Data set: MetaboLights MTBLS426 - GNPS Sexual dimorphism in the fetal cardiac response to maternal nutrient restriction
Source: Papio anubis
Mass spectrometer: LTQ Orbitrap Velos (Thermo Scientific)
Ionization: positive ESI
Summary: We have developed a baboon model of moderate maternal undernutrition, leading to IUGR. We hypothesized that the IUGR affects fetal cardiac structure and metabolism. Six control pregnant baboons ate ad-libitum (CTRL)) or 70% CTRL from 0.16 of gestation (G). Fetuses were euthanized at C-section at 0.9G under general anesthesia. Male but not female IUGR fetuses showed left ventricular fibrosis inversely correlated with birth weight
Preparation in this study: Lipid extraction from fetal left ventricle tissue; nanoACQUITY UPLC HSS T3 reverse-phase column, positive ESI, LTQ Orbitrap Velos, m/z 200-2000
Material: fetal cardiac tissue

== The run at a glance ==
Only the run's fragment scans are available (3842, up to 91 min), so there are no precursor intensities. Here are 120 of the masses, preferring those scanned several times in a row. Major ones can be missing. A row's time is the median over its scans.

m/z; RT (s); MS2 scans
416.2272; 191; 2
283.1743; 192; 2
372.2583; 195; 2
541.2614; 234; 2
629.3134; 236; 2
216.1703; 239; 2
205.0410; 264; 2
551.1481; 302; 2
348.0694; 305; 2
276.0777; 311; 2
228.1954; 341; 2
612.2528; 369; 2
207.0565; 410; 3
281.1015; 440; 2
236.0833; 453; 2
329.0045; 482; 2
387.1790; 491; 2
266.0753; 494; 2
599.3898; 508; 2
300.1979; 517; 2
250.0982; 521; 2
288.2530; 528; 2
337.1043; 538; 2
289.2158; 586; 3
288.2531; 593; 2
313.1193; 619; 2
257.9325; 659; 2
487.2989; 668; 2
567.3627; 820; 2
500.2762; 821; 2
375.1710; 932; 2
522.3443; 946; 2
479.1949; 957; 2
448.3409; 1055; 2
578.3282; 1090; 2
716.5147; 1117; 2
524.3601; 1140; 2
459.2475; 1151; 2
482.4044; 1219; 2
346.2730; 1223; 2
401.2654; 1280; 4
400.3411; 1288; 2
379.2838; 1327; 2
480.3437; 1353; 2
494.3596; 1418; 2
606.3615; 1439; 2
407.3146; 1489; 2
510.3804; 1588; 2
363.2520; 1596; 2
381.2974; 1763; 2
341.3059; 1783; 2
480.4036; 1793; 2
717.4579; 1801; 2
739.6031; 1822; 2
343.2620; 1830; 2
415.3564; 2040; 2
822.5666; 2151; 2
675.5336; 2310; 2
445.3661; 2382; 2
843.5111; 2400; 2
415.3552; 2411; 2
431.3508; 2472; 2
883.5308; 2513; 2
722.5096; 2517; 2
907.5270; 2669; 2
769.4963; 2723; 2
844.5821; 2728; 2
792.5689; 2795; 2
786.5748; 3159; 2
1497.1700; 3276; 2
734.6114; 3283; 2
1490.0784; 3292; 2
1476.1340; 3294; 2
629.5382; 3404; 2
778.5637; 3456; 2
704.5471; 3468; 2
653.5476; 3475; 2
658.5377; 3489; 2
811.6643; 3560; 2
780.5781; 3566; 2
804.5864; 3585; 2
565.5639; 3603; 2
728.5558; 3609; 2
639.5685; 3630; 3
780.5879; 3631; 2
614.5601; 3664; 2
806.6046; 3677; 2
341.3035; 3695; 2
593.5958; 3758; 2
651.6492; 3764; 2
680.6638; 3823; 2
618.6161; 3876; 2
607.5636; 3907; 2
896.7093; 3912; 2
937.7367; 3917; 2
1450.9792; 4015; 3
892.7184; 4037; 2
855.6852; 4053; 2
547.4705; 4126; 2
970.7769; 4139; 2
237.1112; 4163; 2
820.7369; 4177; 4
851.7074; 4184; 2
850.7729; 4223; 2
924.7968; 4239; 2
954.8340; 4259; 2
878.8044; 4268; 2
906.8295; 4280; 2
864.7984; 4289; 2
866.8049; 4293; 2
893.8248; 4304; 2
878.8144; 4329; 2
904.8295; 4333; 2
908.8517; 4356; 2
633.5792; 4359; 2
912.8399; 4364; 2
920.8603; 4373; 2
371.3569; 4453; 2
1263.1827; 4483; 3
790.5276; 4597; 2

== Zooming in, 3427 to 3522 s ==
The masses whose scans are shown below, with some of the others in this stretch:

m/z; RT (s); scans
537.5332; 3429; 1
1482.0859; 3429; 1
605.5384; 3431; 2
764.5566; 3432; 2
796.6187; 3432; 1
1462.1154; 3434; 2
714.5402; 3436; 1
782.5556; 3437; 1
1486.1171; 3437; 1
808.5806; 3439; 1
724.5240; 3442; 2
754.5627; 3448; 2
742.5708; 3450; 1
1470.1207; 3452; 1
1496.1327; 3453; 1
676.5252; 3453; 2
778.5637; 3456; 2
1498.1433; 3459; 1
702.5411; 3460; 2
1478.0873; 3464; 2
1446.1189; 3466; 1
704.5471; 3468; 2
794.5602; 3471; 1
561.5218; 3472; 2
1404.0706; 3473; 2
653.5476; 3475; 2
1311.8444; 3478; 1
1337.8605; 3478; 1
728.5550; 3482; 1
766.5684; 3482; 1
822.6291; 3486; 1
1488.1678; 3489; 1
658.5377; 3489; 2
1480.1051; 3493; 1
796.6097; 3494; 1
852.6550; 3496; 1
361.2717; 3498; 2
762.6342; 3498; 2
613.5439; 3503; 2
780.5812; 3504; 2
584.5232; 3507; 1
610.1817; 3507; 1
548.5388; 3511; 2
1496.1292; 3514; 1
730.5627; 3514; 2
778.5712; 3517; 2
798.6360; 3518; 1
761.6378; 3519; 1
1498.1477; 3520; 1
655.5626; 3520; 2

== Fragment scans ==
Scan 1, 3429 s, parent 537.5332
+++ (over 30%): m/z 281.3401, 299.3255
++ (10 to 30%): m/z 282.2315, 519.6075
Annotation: Composition C34H69N2O2+; not identified further. A better scan would help confirm this. Much of the strong signal is not assigned to this ion.

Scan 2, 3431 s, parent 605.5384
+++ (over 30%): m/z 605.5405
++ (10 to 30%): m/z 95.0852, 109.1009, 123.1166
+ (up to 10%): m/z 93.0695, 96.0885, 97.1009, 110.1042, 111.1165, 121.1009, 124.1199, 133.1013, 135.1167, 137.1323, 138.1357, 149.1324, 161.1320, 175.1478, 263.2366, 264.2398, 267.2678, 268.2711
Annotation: Fragments with one fitting formula: 161.1320 C12H17+, 149.1324 C11H17+, 137.1323 C10H17+, 135.1167 C10H15+, 133.1013 C10H13+, 123.1166 C9H15+, 121.1009 C9H13+, 111.1165 C8H15+, 109.1009 C8H13+, 97.1009 C7H13+, 95.0852 C7H11+, 93.0695 C7H9+. Tentative formulas, best first: C41H69N2O+ 0.16. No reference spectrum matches.

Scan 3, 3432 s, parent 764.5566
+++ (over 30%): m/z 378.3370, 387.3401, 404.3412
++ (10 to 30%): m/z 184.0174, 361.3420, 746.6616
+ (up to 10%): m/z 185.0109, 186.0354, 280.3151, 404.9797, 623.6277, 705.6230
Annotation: Ion formula probably C44H79NO7P+. A better scan would help confirm this. (p = 0.78).
Fragment ions: 378.3370 C24H44NO2+

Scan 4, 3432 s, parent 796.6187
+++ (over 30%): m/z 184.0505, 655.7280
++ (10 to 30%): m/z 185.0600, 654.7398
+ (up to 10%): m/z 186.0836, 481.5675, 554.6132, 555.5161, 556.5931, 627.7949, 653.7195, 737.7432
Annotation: Ion formula probably C46H87NO7P+. A better scan would help confirm this.

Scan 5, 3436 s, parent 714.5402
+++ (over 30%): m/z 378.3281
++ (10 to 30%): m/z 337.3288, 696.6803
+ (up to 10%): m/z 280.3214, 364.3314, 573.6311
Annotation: Composition C40H77NO7P+; not identified further. (p = 0.97) Class: Glycerophospholipids. A better scan would help confirm this.

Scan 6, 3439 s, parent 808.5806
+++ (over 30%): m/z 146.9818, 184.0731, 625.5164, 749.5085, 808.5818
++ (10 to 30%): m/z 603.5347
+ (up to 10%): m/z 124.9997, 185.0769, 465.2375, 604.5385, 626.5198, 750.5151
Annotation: Ion formula probably C44H84NNaO8P+. (p = 0.68). Class: Glycerophospholipids. A better scan would help confirm this.
Fragment ions: 146.9818 C2H5NaO4P+; 749.5085 C41H75NaO8P+ (loss of C3H9N); 808.5818 precursor

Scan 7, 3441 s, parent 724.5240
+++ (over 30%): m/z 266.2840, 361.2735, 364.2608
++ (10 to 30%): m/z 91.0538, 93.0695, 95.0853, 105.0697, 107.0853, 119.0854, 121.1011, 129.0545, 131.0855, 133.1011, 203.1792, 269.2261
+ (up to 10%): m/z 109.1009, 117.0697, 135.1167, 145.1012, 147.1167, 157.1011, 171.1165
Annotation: Composition C41H75NO7P+; not identified further. (p = 1.00).
Fragment ions: 91.0538 C7H7+; 93.0695 C7H9+; 95.0853 C7H11+; 105.0697 C8H9+; 107.0853 C8H11+; 109.1009 C8H13+; 117.0697 C9H9+; 119.0854 C9H11+; 121.1011 C9H13+; 129.0545 C6H9O3+; 131.0855 C10H11+; 133.1011 C10H13+; 135.1167 C10H15+; 145.1012 C11H13+; 147.1167 C11H15+; 157.1011 C12H13+; 171.1165 C13H15+; 203.1792 C15H23+; 266.2840 C18H36N+; 269.2261 C20H29+; 361.2735 C23H37O3+; 364.2608 C18H39NO4P+

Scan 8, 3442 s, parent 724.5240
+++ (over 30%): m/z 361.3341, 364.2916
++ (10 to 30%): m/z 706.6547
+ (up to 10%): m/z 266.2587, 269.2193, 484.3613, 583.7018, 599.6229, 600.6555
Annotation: Composition C41H75NO7P+; not identified further. A better scan would help confirm this.

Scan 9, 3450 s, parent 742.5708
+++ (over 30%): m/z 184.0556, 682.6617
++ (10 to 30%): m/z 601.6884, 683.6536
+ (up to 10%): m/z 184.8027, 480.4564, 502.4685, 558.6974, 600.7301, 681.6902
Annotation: Ion formula probably C42H81NO7P+. A better scan would help confirm this. Much of the strong signal is not assigned to this ion.

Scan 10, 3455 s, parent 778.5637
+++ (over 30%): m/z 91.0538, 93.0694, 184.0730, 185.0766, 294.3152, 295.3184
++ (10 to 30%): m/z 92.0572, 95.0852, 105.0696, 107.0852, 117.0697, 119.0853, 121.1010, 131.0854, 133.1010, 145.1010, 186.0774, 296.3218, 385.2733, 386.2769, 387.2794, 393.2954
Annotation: Fragments with one fitting formula: 145.1010 C11H13+, 133.1010 C10H13+, 131.0854 C10H11+, 121.1010 C9H13+, 119.0853 C9H11+, 117.0697 C9H9+, 107.0852 C8H11+, 105.0696 C8H9+, 95.0852 C7H11+, 93.0694 C7H9+, 91.0538 C7H7+. No formula scored well. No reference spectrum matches.

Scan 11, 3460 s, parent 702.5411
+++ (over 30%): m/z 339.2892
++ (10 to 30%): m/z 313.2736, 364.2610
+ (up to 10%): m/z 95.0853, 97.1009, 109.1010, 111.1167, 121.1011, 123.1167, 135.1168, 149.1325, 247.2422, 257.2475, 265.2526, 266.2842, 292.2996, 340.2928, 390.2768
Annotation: Composition C39H77NO7P+; not identified further. (p = 0.99). Class: Glycerophospholipids.
Fragment ions: 266.2842 C18H36N+; 313.2736 C19H37O3+; 339.2892 C21H39O3+; 390.2768 C20H41NO4P+

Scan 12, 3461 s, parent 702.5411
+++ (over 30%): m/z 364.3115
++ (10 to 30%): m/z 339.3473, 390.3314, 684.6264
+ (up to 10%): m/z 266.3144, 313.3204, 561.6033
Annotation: Ion formula probably C39H77NO7P+. (p = 0.72) Class: Glycerophospholipids.

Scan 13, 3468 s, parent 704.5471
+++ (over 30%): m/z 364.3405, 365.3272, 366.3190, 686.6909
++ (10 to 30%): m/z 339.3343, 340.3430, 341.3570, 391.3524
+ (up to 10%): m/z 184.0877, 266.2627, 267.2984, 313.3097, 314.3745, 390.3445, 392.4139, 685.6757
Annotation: Ion formula probably C39H77NO7P+. The selected precursor is its M+2 isotope peak.

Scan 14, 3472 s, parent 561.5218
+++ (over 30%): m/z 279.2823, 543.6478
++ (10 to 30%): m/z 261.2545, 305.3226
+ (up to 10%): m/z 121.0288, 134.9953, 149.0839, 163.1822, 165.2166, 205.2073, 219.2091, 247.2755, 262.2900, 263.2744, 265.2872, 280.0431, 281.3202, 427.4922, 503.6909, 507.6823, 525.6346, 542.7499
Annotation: Ion formula probably C37H69O3+. A better scan would help confirm this. Much of the strong signal is not assigned to this ion.

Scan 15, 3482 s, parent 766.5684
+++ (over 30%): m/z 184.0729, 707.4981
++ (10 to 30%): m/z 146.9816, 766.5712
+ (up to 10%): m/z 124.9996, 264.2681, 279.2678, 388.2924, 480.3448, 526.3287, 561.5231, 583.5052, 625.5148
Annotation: Tentatively the lipid PC 36:3 (C44H82NO8P, [M+H-H2O]+). A better scan would help confirm this. (p = 0.65).
Fragment ions: 184.0729 C5H15NO4P+; 279.2678 C19H35O+; 561.5231 C37H69O3+; 583.5052 C39H67O3+ (loss of C5H14NO4P); 707.4981 C41H72O7P+ (loss of C3H9N); 766.5712 precursor

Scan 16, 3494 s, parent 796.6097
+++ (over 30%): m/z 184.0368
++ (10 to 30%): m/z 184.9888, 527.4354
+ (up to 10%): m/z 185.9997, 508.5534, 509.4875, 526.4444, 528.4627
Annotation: Tentatively the lipid PC 38:3 (C46H86NO8P, [M+H-H2O]+). The selected precursor is its M+2 isotope peak. (p = 0.64)

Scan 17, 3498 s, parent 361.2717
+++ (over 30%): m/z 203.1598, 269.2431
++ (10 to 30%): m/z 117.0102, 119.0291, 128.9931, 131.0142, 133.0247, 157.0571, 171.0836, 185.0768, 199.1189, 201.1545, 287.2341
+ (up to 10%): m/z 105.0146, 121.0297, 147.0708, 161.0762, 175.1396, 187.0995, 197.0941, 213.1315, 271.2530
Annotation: Composition C23H37O3+; not identified further. A better scan would help confirm this. Much of the strong signal is not assigned to this ion.

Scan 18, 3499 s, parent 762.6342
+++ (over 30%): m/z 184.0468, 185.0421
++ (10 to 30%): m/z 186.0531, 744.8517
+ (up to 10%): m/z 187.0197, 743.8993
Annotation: Ion formula probably C43H89NO7P+.

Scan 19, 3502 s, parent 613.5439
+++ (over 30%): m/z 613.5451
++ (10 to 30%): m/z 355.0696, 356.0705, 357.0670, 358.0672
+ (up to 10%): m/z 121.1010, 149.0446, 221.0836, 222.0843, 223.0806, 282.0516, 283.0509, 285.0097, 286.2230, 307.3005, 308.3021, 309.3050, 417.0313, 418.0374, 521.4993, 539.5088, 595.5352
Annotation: Losses from the precursor: H2O to 595.5352. Fragments with one fitting formula: 121.1010 C9H13+. No formula scored well. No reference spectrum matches.

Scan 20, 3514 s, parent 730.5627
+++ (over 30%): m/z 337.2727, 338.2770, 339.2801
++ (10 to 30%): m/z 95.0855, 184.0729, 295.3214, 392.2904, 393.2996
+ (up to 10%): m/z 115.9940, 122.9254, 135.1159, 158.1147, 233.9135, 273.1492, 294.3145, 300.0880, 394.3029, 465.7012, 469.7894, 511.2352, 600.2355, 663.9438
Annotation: Fragments with one fitting formula: 135.1159 C10H15+, 95.0855 C7H11+. No formula scored well. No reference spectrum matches.

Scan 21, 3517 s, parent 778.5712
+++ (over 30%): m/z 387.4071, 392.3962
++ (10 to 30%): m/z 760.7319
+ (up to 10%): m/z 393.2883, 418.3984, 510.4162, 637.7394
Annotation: Composition C45H81NO7P+; not identified further. A better scan would help confirm this. Much of the strong signal is not assigned to this ion.

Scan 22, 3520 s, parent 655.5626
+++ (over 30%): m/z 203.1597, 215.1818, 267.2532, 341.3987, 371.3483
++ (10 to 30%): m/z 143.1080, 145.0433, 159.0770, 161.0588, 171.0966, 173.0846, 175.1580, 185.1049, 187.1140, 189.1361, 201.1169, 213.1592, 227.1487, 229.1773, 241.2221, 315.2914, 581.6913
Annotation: Composition C43H75O4+; not identified further. A better scan would help confirm this. Much of the strong signal is not assigned to this ion.

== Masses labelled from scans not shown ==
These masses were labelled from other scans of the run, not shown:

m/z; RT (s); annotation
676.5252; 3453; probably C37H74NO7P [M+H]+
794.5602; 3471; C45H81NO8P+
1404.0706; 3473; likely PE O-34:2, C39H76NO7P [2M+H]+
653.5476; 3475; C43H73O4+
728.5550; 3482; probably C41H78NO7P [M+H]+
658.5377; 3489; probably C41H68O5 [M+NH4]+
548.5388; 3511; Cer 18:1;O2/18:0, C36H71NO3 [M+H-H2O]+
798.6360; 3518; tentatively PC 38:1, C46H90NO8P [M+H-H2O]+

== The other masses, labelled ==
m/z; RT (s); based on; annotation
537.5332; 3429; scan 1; probably C34H69N2O2+ (the spectrum may be mixed)
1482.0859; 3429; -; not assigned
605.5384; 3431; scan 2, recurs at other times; not assigned (perhaps background, or a peak's tail)
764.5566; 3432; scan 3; tentatively C44H79NO7P+
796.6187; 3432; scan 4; tentatively C46H87NO7P+
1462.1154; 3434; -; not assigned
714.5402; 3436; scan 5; probably C40H77NO7P+
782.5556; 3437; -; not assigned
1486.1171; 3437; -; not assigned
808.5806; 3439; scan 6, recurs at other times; tentatively C44H84NNaO8P+ (perhaps background, or a peak's tail)
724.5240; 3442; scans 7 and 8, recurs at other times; C41H75NO7P+ (perhaps background, or a peak's tail)
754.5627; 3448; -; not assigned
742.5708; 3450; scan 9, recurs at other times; tentatively C42H81NO7P+ (the spectrum may be mixed) (perhaps background, or a peak's tail)
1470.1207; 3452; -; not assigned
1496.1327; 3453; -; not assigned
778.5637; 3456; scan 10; not assigned
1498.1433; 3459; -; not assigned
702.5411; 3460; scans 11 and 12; C39H77NO7P+
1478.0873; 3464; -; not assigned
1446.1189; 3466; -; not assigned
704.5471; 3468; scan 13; perhaps an isotope peak of C39H77NO7P+
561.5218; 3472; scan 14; tentatively C37H69O3+ (the spectrum may be mixed)
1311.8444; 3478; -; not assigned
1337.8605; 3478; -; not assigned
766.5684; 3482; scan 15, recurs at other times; tentatively PC 36:3, C44H82NO8P [M+H-H2O]+ (perhaps background, or a peak's tail)
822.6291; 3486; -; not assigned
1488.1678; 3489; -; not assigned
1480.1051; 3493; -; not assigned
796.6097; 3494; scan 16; perhaps an isotope peak of C46H85NO7P+
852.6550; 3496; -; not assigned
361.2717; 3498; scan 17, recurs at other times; probably C23H37O3+ (the spectrum may be mixed) (perhaps background, or a peak's tail)
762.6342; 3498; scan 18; tentatively C43H89NO7P+
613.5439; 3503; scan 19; not assigned
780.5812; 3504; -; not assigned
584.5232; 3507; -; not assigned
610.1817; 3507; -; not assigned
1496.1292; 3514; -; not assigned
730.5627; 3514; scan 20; not assigned
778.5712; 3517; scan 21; probably C45H81NO7P+ (the spectrum may be mixed)
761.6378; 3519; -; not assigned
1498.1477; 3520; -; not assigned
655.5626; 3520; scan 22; probably C43H75O4+ (the spectrum may be mixed)